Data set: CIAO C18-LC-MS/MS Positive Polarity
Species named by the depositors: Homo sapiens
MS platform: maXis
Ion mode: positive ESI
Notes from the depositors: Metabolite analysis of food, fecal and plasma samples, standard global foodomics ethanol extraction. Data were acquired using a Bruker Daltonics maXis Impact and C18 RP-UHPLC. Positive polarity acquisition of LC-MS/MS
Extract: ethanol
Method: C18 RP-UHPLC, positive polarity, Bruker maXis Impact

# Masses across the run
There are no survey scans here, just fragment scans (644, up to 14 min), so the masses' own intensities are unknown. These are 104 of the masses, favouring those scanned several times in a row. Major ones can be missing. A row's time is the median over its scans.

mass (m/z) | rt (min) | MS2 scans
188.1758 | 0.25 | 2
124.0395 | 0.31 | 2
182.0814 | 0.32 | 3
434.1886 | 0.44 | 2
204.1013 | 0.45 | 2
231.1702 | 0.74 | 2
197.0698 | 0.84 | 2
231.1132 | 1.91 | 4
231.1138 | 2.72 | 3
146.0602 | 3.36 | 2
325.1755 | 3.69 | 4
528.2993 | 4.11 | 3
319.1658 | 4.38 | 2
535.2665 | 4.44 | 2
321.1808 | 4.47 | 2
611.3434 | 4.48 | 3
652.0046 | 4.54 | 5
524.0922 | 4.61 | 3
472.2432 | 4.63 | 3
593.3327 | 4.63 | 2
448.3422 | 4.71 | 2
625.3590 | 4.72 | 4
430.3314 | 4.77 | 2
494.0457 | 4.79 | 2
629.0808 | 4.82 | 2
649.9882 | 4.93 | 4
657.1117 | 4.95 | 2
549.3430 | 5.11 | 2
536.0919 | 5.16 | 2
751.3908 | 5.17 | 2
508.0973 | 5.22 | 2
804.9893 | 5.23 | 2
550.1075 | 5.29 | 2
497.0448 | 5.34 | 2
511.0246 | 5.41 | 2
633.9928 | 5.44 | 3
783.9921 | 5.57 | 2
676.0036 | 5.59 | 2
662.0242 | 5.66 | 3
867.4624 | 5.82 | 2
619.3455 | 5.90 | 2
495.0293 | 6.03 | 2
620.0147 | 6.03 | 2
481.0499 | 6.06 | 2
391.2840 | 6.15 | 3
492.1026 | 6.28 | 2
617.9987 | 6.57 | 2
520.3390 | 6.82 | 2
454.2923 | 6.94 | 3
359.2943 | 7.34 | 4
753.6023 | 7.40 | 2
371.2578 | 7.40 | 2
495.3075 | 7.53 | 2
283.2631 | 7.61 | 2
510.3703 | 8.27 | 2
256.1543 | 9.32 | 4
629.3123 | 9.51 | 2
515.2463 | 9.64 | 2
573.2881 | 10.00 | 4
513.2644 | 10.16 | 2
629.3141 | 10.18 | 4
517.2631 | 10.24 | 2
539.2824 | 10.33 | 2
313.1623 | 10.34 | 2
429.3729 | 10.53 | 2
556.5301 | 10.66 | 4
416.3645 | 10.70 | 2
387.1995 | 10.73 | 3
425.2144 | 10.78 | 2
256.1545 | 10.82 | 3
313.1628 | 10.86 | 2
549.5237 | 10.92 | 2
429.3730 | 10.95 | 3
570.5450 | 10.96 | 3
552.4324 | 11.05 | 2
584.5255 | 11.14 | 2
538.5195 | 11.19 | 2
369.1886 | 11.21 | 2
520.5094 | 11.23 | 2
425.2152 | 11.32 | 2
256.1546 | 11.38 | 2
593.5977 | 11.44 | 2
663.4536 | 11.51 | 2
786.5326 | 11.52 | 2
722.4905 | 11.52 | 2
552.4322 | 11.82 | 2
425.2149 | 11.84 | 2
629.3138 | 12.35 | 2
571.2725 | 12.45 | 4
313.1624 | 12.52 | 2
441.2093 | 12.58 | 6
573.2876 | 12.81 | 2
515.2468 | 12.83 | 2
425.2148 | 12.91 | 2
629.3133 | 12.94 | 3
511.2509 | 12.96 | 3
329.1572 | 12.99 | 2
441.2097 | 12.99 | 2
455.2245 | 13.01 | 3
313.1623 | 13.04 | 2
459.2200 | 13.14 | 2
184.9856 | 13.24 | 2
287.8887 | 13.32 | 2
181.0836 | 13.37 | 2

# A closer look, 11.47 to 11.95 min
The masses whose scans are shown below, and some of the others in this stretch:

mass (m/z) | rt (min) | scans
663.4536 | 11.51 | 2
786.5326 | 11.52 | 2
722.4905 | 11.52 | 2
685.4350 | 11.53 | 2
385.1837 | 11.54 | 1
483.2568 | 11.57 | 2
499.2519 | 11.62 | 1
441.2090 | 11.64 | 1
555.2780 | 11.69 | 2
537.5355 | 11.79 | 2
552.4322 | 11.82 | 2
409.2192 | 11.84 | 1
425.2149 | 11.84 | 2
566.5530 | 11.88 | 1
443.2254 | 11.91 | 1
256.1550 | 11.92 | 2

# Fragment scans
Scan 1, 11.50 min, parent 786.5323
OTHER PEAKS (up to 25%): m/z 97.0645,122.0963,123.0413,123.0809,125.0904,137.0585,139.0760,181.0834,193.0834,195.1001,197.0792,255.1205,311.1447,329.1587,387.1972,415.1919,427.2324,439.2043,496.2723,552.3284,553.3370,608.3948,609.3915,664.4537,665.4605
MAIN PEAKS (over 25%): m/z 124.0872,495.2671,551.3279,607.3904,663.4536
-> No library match. Formula: undetermined. Low-mass fragments fit 124.0872 C6H10N3+.

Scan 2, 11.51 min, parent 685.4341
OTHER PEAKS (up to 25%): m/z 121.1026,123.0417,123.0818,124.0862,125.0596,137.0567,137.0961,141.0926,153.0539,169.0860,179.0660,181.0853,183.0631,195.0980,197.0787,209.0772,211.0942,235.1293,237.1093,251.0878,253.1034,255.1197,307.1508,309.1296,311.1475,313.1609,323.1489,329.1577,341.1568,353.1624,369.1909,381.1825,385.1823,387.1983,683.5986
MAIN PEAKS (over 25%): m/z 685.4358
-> Tentative composition C42H63NaO4P+. This ion alone may not settle the call.

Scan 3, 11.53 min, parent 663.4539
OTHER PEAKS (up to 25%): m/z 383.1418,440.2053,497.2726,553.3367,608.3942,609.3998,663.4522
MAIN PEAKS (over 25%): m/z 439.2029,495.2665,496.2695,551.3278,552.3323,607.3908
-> Putatively Tris(2,4-di-tert-butylphenyl)phosphate (C42H63O4P, [M+H]+): O=P(Oc1ccc(C(C)(C)C)cc1C(C)(C)C)(Oc1ccc(C(C)(C)C)cc1C(C)(C)C)Oc1ccc(C(C)(C)C)cc1C(C)(C)C. Belongs to Organic acids and derivatives / Organic phosphoric acids and derivatives.
Fragment ions:
- m/z 383.1418 C22H24O4P+
- m/z 439.2029 C26H32O4P+
- m/z 495.2665 C30H40O4P+ (loss of C12H24)
- m/z 551.3278 C34H48O4P+ (loss of C8H16)
- m/z 607.3908 C38H56O4P+ (loss of C4H8)
- m/z 663.4522 C42H64O4P+ (precursor)

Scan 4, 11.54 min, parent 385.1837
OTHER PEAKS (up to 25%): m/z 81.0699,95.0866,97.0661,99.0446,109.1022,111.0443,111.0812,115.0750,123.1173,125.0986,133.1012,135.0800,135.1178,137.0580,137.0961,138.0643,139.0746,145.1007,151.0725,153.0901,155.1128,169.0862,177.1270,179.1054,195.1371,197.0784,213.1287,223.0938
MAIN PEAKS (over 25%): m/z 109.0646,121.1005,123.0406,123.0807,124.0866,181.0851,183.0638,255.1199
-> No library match. Formula: undetermined. Low-mass fragments fit 145.1007 C11H13+, 137.0961 C9H13O+, 133.1012 C10H13+, 123.1173 C9H15+, 111.0812 C7H11O+, 111.0443 C6H7O2+, 99.0446 C5H7O2+, 81.0699 C6H9+.

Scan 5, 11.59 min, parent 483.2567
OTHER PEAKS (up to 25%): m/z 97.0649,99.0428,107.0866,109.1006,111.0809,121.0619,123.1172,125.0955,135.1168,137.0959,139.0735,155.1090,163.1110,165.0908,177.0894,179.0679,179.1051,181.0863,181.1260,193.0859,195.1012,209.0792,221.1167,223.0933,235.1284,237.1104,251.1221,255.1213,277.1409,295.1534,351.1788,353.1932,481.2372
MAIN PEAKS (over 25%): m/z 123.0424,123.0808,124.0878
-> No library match. Formula: undetermined. Low-mass fragments fit 135.1168 C10H15+, 123.1172 C9H15+, 111.0809 C7H11O+, 109.1006 C8H13+, 97.0649 C6H9O+.

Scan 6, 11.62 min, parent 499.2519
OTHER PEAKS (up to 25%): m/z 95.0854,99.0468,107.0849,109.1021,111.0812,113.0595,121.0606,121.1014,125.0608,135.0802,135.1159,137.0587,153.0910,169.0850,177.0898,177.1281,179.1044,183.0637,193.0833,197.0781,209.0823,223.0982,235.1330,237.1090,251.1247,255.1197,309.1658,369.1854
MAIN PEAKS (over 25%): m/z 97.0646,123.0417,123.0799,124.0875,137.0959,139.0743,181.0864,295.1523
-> Tentative composition C23H40NaO10+. Confidence 0.56.
Fragment ions:
- m/z 95.0854 C7H11+
- m/z 97.0646 C6H9O+
- m/z 107.0849 C8H11+
- m/z 109.1021 C8H13+
- m/z 111.0812 C7H11O+
- m/z 113.0595 C6H9O2+
- m/z 121.1014 C9H13+
- m/z 125.0608 C7H9O2+
- m/z 135.0802 C9H11O+
- m/z 137.0959 C9H13O+
- m/z 153.0910 C9H13O2+
- m/z 177.1281 C12H17O+
- m/z 179.1044 C9H16NaO2+
- m/z 183.0637 C7H12NaO4+
- m/z 193.0833 C9H14NaO3+
- m/z 235.1330 C14H19O3+
- m/z 251.1247 C12H20NaO4+
- m/z 295.1523 C14H24NaO5+

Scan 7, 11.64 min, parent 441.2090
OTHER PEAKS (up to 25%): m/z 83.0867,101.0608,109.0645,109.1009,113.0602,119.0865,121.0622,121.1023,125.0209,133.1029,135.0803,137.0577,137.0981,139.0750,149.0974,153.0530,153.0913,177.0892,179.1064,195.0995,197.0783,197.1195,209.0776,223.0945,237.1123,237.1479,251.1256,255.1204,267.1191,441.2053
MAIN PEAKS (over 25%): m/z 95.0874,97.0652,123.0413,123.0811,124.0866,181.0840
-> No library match. Ranked ion formulas (unconfirmed): C20H34NaO9+ 0.18. Low-mass fragments fit 124.0866 C6H10N3+, 113.0602 C6H9O2+, 109.1009 C8H13+, 97.0652 C6H9O+.

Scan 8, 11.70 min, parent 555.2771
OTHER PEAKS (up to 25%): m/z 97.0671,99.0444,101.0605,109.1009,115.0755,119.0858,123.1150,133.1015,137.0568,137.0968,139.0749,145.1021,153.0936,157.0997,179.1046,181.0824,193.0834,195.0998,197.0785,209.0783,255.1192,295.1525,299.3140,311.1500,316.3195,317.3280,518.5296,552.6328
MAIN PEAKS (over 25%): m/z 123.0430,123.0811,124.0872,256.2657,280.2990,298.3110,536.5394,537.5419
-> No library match. Formula: undetermined. Low-mass fragments fit 145.1021 C11H13+, 137.0968 C9H13O+, 133.1015 C10H13+, 124.0872 C6H10N3+, 119.0858 C9H11+, 115.0755 C6H11O2+, 109.1009 C8H13+, 101.0605 C5H9O2+, 99.0444 C5H7O2+.

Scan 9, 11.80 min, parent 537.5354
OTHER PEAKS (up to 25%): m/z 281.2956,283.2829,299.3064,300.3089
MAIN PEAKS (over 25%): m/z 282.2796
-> [M+H]+ of C34H68N2O2; a weak lead is N-[2-(hexadecanoylamino)ethyl]hexadecanamide, CCCCCCCCCCCCCCCC(=O)NCCNC(=O)CCCCCCCCCCCCCCC or something close to it. Confidence 0.68. Class: Fatty Acyls.
Fragment ions:
- m/z 281.2956 C18H37N2+
- m/z 282.2796 C18H36NO+
- m/z 299.3064 C18H39N2O+

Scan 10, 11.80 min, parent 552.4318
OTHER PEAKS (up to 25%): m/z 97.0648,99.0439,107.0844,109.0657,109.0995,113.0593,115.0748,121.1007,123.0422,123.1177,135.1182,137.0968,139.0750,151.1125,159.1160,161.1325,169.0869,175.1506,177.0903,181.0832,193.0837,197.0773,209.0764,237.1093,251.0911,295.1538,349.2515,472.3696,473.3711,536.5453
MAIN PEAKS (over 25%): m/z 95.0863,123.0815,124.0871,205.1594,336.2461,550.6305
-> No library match. Formula: undetermined. Low-mass fragments fit 161.1325 C12H17+, 151.1125 C10H15O+, 137.0968 C9H13O+, 124.0871 C6H10N3+, 123.1177 C9H15+, 121.1007 C9H13+, 97.0648 C6H9O+, 95.0863 C7H11+.

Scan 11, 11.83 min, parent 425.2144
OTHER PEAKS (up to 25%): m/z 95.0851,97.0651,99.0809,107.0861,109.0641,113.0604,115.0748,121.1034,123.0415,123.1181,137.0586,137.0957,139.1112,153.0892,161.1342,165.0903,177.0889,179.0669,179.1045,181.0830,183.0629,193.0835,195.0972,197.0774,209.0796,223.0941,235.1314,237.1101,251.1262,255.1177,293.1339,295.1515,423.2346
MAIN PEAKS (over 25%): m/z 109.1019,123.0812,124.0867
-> C20H34NaO8+; most likely C20H34O8 as [M+Na]+. No structure assigned. This scan alone may not settle the call. Confidence 0.82.
Fragment ions:
- m/z 95.0851 C7H11+
- m/z 97.0651 C6H9O+
- m/z 99.0809 C6H11O+
- m/z 107.0861 C8H11+
- m/z 109.0641 C7H9O+
- m/z 109.1019 C8H13+
- m/z 113.0604 C6H9O2+
- m/z 115.0748 C6H11O2+
- m/z 137.0957 C9H13O+
- m/z 139.1112 C9H15O+
- m/z 153.0892 C7H14NaO2+
- m/z 165.0903 C10H13O2+
- m/z 177.0889 C9H14NaO2+
- m/z 179.1045 C9H16NaO2+
- m/z 183.0629 C7H12NaO4+
- m/z 193.0835 C9H14NaO3+
- m/z 223.0941 C10H16NaO4+
- m/z 235.1314 C12H20NaO3+ (loss of C8H14O5)
- m/z 251.1262 C12H20NaO4+ (loss of C8H14O4)
- m/z 295.1515 C14H24NaO5+ (loss of C6H10O3)

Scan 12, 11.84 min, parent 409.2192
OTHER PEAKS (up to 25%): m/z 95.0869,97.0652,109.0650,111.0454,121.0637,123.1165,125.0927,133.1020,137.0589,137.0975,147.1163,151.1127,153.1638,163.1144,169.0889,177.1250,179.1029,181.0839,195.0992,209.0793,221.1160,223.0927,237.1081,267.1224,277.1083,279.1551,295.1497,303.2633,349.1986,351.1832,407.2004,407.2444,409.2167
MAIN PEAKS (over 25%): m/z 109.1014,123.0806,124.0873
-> Tentative composition C20H34NaO7+. This spectrum alone may not be enough to confirm it. Confidence 0.54.
Fragment ions:
- m/z 97.0652 C6H9O+
- m/z 109.0650 C7H9O+
- m/z 109.1014 C8H13+
- m/z 123.1165 C9H15+
- m/z 133.1020 C10H13+
- m/z 147.1163 C11H15+
- m/z 151.1127 C10H15O+
- m/z 153.1638 C11H21+
- m/z 177.1250 C10H18NaO+
- m/z 195.0992 C9H16NaO3+
- m/z 221.1160 C11H18NaO3+ (loss of C9H16O4)
- m/z 267.1224 C14H19O5+
- m/z 349.1986 C18H30NaO5+ (loss of C2H4O2)
- m/z 409.2167 C20H34NaO7+ (precursor)

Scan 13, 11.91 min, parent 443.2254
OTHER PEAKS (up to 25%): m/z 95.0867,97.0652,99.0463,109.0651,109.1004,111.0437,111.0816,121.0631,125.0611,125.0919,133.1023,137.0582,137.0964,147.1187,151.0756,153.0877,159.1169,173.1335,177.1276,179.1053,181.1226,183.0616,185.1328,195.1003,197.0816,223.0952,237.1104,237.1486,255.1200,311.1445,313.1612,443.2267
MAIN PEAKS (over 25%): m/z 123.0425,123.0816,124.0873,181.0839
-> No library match. Formula: undetermined. Low-mass fragments fit 159.1169 C12H15+, 137.0964 C9H13O+, 109.0651 C7H9O+, 97.0652 C6H9O+.

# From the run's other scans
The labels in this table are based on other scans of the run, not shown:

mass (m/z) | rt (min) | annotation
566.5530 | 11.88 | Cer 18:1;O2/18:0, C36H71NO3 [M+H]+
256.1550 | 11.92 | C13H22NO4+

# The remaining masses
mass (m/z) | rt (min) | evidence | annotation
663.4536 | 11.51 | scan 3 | putatively Tris(2,4-di-tert-butylphenyl)phosphate, C42H63O4P [M+H]+, usually a lab contaminant
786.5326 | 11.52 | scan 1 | not assigned
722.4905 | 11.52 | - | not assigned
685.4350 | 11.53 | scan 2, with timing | probably [M+Na]+ of the molecule that gives 663.4536 (putatively Tris(2,4-di-tert-butylphenyl)phosphate), usually a lab contaminant
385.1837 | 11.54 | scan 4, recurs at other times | not assigned (perhaps background, or a peak's tail)
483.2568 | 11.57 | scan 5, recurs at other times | not assigned (perhaps background, or a peak's tail)
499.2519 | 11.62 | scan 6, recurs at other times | tentatively C23H40NaO10+ (perhaps background, or a peak's tail)
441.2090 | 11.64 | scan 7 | not assigned
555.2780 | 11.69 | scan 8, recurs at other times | not assigned (perhaps background, or a peak's tail)
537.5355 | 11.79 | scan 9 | tentatively N-[2-(hexadecanoylamino)ethyl]hexadecanamide or an isomer, C34H68N2O2 [M+H]+, usually a lab contaminant
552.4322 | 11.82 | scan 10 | not assigned
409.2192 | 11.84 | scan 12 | tentatively C20H34NaO7+
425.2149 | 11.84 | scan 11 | probably C20H34O8 [M+Na]+
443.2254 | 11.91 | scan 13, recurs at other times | not assigned (perhaps background, or a peak's tail)

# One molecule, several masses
- At 11.51 min, 2 masses probably come from one molecule, putatively Tris(2,4-di-tert-butylphenyl)phosphate (C42H63O4P), usually a lab contaminant: 663.4536 [M+H]+ and 685.4350 [M+Na]+.